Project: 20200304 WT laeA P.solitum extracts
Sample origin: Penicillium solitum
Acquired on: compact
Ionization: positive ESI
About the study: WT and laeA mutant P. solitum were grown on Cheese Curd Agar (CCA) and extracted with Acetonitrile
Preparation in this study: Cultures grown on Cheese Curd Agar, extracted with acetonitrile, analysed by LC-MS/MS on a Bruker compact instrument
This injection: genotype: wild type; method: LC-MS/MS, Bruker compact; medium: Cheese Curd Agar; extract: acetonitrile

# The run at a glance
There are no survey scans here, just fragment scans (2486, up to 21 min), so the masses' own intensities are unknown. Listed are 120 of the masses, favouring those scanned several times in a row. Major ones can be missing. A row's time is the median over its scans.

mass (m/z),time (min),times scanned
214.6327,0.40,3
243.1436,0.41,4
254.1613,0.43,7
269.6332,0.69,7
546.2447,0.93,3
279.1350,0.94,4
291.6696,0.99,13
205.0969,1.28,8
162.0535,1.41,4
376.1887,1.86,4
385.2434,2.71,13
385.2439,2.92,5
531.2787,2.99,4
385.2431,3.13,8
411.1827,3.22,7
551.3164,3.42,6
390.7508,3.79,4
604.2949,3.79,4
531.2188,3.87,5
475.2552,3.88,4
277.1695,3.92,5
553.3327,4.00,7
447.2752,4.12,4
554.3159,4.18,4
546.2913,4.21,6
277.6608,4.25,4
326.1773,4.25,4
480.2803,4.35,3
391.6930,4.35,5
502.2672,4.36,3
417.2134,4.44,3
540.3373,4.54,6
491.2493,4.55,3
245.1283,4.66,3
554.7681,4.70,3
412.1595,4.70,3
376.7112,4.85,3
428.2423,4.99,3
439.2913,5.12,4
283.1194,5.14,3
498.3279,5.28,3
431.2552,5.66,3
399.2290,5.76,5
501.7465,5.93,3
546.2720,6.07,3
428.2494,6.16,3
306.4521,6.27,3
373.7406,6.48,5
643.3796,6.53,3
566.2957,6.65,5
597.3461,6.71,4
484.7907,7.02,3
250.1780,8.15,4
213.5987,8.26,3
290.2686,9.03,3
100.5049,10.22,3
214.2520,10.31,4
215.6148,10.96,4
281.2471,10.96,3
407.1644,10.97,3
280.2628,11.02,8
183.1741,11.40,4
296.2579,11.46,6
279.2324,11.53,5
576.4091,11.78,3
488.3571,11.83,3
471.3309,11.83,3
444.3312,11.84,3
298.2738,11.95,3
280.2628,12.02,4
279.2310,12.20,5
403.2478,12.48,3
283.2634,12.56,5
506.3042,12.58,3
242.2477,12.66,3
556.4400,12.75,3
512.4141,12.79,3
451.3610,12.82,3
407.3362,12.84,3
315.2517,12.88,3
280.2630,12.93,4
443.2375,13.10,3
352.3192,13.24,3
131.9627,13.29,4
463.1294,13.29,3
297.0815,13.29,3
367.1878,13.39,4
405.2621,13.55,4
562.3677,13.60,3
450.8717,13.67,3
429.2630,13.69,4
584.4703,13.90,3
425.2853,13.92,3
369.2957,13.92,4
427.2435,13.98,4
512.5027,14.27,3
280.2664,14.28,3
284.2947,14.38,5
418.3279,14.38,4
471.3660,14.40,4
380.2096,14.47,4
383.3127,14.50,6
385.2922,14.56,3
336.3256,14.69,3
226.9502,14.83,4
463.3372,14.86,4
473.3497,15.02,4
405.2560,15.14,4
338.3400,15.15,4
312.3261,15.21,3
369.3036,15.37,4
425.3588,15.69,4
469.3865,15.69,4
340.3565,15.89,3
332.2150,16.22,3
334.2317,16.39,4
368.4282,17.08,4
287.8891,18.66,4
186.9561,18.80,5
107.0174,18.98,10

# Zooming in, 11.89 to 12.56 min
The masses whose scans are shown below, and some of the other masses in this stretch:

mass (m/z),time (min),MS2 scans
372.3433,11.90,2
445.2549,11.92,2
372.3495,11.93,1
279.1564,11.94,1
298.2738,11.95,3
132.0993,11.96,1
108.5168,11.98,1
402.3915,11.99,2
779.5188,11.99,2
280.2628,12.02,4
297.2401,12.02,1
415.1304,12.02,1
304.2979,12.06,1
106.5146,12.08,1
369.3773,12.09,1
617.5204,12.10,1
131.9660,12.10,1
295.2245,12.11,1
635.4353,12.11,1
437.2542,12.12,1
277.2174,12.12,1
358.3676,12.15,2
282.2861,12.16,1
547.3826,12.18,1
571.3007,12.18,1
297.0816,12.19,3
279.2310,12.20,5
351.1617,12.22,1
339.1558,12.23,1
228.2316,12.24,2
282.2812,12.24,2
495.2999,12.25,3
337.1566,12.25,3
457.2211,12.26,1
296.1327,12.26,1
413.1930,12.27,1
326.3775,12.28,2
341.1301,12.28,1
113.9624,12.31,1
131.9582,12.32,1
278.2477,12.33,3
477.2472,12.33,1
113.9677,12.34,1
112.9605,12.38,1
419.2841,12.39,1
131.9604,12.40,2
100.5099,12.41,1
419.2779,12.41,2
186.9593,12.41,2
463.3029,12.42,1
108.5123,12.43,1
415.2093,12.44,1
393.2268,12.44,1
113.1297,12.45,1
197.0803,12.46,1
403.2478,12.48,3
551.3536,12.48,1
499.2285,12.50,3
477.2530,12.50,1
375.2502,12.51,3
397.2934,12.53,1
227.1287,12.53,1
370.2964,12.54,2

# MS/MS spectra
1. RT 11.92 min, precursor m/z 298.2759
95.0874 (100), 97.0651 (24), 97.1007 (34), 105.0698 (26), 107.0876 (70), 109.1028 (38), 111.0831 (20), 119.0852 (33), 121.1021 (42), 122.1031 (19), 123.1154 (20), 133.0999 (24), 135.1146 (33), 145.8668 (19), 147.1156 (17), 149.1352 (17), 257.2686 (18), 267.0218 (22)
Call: Composition C18H36NO2+; not identified further. A better scan would help confirm this. Some main peaks are unassigned, so the spectrum may be mixed.

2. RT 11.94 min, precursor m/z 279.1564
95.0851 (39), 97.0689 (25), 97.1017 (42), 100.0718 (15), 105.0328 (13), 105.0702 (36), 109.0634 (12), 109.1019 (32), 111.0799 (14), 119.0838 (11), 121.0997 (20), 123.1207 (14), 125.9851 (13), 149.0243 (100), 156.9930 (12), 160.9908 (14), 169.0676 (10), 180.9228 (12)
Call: Best ion formula, uncertain: C16H23O4+. A better scan would help confirm this.
Annotated peaks: 95.0851 = C7H11+ loss of C9H12O4 | 97.1017 = C7H13+ loss of C9H10O4 | 105.0328 = C7H5O+ loss of C9H18O3 | 105.0702 = C8H9+ loss of C8H14O4 | 109.0634 = C7H9O+ loss of C9H14O3 | 109.1019 = C8H13+ loss of C8H10O4 | 111.0799 = C7H11O+ loss of C9H12O3 | 119.0838 = C9H11+ loss of C7H12O4 | 121.0997 = C9H13+ loss of C7H10O4 | 149.0243 = C8H5O3+ loss of C8H18O

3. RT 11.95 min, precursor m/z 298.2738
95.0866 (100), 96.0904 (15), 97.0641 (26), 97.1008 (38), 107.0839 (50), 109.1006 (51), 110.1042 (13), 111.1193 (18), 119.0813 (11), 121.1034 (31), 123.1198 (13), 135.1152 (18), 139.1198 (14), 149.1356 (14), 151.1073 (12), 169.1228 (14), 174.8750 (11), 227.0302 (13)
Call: Composition C18H36NO2+; not identified further.
Annotated peaks: 95.0866 = C7H11+ | 97.0641 = C6H9O+ | 97.1008 = C7H13+ | 107.0839 = C8H11+ | 109.1006 = C8H13+ loss of C10H23NO2 | 135.1152 = C10H15+ | 169.1228 = C10H17O2+ loss of C8H19N

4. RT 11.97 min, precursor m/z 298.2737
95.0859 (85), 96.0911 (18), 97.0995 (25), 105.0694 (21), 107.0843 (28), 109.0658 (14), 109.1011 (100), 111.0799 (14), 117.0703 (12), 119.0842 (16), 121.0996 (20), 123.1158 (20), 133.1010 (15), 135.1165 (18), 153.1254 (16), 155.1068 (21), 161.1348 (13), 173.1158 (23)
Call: Best ion formula, uncertain: C18H36NO2+.
Annotated peaks: 95.0859 = C7H11+ | 97.0995 = C7H13+ | 105.0694 = C8H9+ | 107.0843 = C8H11+ | 109.0658 = C7H9O+ | 109.1011 = C8H13+ loss of C10H23NO2 | 111.0799 = C7H11O+ loss of C11H25NO | 117.0703 = C9H9+ | 119.0842 = C9H11+ | 121.0996 = C9H13+ | 123.1158 = C9H15+ loss of C9H21NO2 | 133.1010 = C10H13+ | 135.1165 = C10H15+ | 155.1068 = C9H15O2+ loss of C9H21N

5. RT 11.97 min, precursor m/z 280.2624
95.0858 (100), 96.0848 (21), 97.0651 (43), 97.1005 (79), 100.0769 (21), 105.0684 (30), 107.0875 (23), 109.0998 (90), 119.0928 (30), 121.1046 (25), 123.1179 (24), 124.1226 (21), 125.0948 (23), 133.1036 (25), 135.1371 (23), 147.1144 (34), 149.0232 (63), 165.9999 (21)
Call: Best ion formula, uncertain: C18H34NO+. Some main peaks are unassigned, so the spectrum may be mixed.

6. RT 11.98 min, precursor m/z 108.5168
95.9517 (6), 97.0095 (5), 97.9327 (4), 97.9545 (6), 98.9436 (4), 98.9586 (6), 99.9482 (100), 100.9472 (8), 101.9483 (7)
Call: Reads as inorganic or metal-containing ion.

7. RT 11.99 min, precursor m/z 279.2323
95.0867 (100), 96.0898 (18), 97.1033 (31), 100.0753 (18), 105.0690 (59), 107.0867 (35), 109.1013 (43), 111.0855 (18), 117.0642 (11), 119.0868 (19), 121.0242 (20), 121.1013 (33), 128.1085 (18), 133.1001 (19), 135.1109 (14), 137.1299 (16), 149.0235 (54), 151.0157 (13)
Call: Best ion formula, uncertain: C18H31O2+.
Annotated peaks: 95.0867 = C7H11+ loss of C11H20O2 | 105.0690 = C8H9+ loss of C10H22O2 | 107.0867 = C8H11+ loss of C10H20O2 | 109.1013 = C8H13+ loss of C10H18O2 | 119.0868 = C9H11+ loss of C9H20O2 | 121.1013 = C9H13+ loss of C9H18O2 | 133.1001 = C10H13+ loss of C8H18O2

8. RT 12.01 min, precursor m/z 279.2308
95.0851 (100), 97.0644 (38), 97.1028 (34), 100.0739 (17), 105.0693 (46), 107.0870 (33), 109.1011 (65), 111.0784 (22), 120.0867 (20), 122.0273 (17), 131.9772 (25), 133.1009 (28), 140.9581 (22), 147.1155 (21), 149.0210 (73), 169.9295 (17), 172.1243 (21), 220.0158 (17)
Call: Best ion formula, uncertain: C18H31O2+. Some main peaks are unassigned, so the spectrum may be mixed.

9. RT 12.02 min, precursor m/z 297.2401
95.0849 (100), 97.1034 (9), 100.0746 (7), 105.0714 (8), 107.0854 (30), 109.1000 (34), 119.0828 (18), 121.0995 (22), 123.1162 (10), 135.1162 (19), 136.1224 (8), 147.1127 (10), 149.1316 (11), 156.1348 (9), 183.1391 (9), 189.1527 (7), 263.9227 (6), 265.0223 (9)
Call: Best ion formula, uncertain: C18H33O3+.
Annotated peaks: 95.0849 = C7H11+ | 105.0714 = C8H9+ | 107.0854 = C8H11+ loss of C10H22O3 | 109.1000 = C8H13+ loss of C10H20O3 | 121.0995 = C9H13+ loss of C9H20O3 | 123.1162 = C9H15+ loss of C9H18O3 | 135.1162 = C10H15+ loss of C8H18O3 | 149.1316 = C11H17+ loss of C7H16O3 | 183.1391 = C11H19O2+ loss of C7H14O

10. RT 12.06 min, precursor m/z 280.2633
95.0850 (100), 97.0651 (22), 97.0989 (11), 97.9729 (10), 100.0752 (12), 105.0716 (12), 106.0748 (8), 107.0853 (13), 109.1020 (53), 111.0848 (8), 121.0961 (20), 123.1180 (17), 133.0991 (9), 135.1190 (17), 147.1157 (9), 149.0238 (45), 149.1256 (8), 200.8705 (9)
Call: Best ion formula, uncertain: C18H34NO+.
Annotated peaks: 95.0850 = C7H11+ loss of C11H23NO | 97.0651 = C6H9O+ loss of C12H25N | 100.0752 = C5H10NO+ loss of C13H24 | 105.0716 = C8H9+ | 107.0853 = C8H11+ loss of C10H23NO | 109.1020 = C8H13+ loss of C10H21NO | 123.1180 = C9H15+ loss of C9H19NO | 147.1157 = C11H15+

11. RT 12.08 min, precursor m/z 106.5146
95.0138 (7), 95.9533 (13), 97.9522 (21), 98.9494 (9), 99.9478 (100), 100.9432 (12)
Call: Reads as inorganic or metal-containing ion.

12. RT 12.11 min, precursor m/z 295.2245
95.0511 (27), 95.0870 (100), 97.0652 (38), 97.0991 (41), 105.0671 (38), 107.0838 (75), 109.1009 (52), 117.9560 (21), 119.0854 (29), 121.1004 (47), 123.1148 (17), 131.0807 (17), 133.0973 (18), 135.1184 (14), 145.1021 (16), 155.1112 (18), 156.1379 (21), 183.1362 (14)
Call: Best ion formula, uncertain: C18H31O3+. A better scan would help confirm this.
Annotated peaks: 95.0511 = C6H7O+ | 95.0870 = C7H11+ | 97.0652 = C6H9O+ loss of C12H22O2 | 107.0838 = C8H11+ loss of C10H20O3 | 109.1009 = C8H13+ loss of C10H18O3 | 119.0854 = C9H11+ loss of C9H20O3 | 121.1004 = C9H13+ loss of C9H18O3 | 135.1184 = C10H15+ loss of C8H16O3 | 145.1021 = C11H13+ | 183.1362 = C11H19O2+ loss of C7H12O

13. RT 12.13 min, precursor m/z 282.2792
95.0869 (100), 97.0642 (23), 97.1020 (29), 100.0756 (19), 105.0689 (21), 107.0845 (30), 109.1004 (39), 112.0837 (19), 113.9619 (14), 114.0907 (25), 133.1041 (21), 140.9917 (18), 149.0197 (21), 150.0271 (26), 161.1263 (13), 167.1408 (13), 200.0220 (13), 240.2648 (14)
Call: Best ion formula, uncertain: C18H36NO+.
Annotated peaks: 95.0869 = C7H11+ loss of C11H25NO | 97.0642 = C6H9O+ loss of C12H27N | 97.1020 = C7H13+ loss of C11H23NO | 100.0756 = C5H10NO+ loss of C13H26 | 105.0689 = C8H9+ | 107.0845 = C8H11+ | 109.1004 = C8H13+ loss of C10H23NO | 114.0907 = C6H12NO+ loss of C12H24

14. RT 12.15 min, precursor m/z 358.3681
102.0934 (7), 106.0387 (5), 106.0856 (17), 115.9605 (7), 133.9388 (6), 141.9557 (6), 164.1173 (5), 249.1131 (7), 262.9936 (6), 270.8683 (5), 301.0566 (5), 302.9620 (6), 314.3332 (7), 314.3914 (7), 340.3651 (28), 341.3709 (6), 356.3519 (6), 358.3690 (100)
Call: Best ion formula, uncertain: C22H48NO2+. A better scan would help confirm this.

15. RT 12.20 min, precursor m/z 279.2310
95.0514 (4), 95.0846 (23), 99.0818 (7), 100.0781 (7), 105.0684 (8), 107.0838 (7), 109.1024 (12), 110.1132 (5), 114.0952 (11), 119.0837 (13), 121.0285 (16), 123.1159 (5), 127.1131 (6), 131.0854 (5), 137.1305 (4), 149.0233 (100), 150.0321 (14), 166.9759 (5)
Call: Best ion formula, uncertain: C18H31O2+. Some main peaks are unassigned, so the spectrum may be mixed.

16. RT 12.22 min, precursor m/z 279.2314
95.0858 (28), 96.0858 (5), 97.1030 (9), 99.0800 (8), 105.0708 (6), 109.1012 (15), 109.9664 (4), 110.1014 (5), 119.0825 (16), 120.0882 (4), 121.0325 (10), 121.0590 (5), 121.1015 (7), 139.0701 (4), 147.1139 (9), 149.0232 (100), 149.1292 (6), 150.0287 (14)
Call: Best ion formula, uncertain: C18H31O2+. Some main peaks are unassigned, so the spectrum may be mixed.

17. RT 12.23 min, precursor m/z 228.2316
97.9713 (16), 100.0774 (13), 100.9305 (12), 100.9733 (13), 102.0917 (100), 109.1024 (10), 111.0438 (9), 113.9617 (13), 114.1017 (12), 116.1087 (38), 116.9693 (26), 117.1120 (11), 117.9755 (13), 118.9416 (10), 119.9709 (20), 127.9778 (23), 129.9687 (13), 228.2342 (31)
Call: Best ion formula, uncertain: C14H30NO+.

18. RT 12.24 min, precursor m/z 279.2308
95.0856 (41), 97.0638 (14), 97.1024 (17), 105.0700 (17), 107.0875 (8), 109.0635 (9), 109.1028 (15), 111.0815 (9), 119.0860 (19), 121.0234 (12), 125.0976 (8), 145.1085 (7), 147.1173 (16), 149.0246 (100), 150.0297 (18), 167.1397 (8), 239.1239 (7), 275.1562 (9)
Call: Best ion formula, uncertain: C18H31O2+. A better scan would help confirm this.
Annotated peaks: 95.0856 = C7H11+ loss of C11H20O2 | 97.0638 = C6H9O+ loss of C12H22O | 97.1024 = C7H13+ loss of C11H18O2 | 105.0700 = C8H9+ loss of C10H22O2 | 109.0635 = C7H9O+ loss of C11H22O | 109.1028 = C8H13+ loss of C10H18O2 | 111.0815 = C7H11O+ loss of C11H20O | 119.0860 = C9H11+ loss of C9H20O2 | 125.0976 = C8H13O+ loss of C10H18O | 147.1173 = C11H15+ loss of C7H16O2

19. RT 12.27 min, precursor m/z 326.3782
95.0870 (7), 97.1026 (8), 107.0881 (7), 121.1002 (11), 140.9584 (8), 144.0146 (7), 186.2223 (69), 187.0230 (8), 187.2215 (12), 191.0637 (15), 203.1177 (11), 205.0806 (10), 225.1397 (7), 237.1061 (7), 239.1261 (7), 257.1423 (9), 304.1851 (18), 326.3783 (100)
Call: [M]+ of C22H48N; a weak lead is Didecyl-dimethylammonium, CCCCCCCCCC[N+](C)(C)CCCCCCCCCC or something close to it.

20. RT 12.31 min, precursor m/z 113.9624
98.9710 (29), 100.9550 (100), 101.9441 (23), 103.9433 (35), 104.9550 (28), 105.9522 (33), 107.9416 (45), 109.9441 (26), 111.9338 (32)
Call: Reads as inorganic or metal-containing ion.

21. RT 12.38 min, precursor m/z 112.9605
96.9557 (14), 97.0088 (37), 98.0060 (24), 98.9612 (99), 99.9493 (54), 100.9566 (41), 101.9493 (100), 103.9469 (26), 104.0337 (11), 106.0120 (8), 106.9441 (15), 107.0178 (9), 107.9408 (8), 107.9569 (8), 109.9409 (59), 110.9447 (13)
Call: Reads as inorganic or metal-containing ion.

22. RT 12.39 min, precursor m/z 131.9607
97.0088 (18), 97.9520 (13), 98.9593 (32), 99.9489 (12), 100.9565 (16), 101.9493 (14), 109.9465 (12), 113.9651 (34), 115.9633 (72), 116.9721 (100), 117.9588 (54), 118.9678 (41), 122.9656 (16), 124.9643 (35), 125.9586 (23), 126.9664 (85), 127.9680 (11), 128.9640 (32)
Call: Reads as inorganic or metal-containing ion.

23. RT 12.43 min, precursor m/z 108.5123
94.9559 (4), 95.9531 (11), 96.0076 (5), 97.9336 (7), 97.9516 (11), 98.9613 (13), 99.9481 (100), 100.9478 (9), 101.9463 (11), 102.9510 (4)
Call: Reads as inorganic or metal-containing ion.

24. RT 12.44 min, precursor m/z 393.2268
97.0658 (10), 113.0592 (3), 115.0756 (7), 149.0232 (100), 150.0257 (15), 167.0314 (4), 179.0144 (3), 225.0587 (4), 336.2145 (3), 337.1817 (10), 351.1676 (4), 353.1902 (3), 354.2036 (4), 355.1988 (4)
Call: Best ion formula, uncertain: C22H33O6+.
Annotated peaks: 97.0658 = C6H9O+ | 115.0756 = C6H11O2+ | 149.0232 = C8H5O3+

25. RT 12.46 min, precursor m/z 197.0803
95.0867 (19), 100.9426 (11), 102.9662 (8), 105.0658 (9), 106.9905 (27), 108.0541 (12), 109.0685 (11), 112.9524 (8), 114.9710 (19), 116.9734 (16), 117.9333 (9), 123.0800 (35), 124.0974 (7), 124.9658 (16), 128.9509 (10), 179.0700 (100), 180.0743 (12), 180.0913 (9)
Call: Composition C10H13O4+; not identified further.
Annotated peaks: 95.0867 = C7H11+ loss of C3H2O4 | 123.0800 = C8H11O+ loss of C2H2O3 | 179.0700 = C10H11O3+ loss of H2O

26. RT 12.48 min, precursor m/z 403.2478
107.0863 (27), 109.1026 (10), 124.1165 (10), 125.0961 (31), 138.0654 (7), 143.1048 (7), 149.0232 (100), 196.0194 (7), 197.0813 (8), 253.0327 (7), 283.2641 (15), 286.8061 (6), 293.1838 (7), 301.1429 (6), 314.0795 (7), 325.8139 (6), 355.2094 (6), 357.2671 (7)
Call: Best ion formula, uncertain: C24H35O5+.
Annotated peaks: 107.0863 = C8H11+ | 109.1026 = C8H13+ | 125.0961 = C8H13O+ | 149.0232 = C8H5O3+ | 197.0813 = C10H13O4+ | 301.1429 = C18H21O4+ loss of C6H14O

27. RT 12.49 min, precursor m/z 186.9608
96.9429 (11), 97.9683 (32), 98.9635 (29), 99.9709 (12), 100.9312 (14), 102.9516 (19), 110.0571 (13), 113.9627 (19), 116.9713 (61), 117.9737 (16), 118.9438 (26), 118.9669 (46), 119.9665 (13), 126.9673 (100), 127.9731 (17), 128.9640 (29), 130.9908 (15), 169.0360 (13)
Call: Reads as inorganic or metal-containing ion. A better scan would help confirm this.

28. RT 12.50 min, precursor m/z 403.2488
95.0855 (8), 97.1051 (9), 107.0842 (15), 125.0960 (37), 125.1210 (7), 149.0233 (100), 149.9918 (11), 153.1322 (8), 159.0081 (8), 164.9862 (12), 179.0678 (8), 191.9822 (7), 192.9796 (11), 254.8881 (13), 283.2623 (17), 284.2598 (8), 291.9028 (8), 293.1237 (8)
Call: Best ion formula, uncertain: C24H35O5+.
Annotated peaks: 95.0855 = C7H11+ | 107.0842 = C8H11+ | 125.0960 = C8H13O+ | 149.0233 = C8H5O3+

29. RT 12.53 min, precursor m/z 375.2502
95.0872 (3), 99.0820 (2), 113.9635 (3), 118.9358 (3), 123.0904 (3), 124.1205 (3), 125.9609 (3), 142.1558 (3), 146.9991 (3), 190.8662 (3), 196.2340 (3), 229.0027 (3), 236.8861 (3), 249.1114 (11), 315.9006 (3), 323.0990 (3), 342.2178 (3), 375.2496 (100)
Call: Best ion formula, uncertain: C21H36NaO4+. Another ion of the same compound would help confirm this.

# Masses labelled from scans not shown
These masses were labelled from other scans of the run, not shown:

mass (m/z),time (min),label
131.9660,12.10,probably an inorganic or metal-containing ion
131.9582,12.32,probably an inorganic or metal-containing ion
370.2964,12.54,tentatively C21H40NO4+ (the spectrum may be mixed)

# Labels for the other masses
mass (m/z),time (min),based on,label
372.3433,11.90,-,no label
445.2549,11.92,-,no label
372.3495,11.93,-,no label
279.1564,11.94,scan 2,tentatively C16H23O4+
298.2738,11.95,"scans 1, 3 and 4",probably C18H36NO2+ (the spectrum may be mixed)
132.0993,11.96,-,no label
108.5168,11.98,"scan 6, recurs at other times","probably an inorganic or metal-containing ion (perhaps background, or a peak's tail)"
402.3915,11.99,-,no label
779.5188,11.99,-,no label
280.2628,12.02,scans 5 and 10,tentatively C18H34NO+ (the spectrum may be mixed)
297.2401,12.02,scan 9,tentatively C18H33O3+
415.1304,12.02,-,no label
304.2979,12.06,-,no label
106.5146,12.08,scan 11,probably an inorganic or metal-containing ion
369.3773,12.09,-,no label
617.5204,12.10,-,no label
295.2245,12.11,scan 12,tentatively C18H31O3+
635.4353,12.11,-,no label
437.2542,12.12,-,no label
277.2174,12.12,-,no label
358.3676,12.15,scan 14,tentatively C22H48NO2+
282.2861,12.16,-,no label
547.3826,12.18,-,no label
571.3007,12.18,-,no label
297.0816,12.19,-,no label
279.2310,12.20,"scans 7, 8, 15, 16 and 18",tentatively C18H31O2+
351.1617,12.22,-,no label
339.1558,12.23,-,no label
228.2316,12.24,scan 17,tentatively C14H30NO+
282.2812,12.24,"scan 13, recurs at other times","tentatively C18H36NO+ (perhaps background, or a peak's tail)"
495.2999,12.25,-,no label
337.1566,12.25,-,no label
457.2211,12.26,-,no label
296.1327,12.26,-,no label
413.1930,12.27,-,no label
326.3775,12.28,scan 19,"tentatively Didecyl-dimethylammonium or an isomer, C22H48N [M]+, usually a lab contaminant"
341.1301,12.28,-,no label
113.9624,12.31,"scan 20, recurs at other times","probably an inorganic or metal-containing ion (perhaps background, or a peak's tail)"
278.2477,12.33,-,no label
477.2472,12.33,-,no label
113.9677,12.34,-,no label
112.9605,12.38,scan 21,probably an inorganic or metal-containing ion
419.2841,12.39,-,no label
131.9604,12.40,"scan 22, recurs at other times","probably an inorganic or metal-containing ion (perhaps background, or a peak's tail)"
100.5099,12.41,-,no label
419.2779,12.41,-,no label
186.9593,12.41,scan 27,probably an inorganic or metal-containing ion
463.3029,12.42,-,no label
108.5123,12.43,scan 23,probably an inorganic or metal-containing ion
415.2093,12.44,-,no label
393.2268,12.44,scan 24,tentatively C22H33O6+
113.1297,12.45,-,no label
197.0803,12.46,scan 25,C10H13O4+
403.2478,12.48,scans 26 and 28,tentatively C24H35O5+
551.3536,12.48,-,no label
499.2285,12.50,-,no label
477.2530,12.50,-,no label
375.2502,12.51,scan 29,tentatively C21H36NaO4+
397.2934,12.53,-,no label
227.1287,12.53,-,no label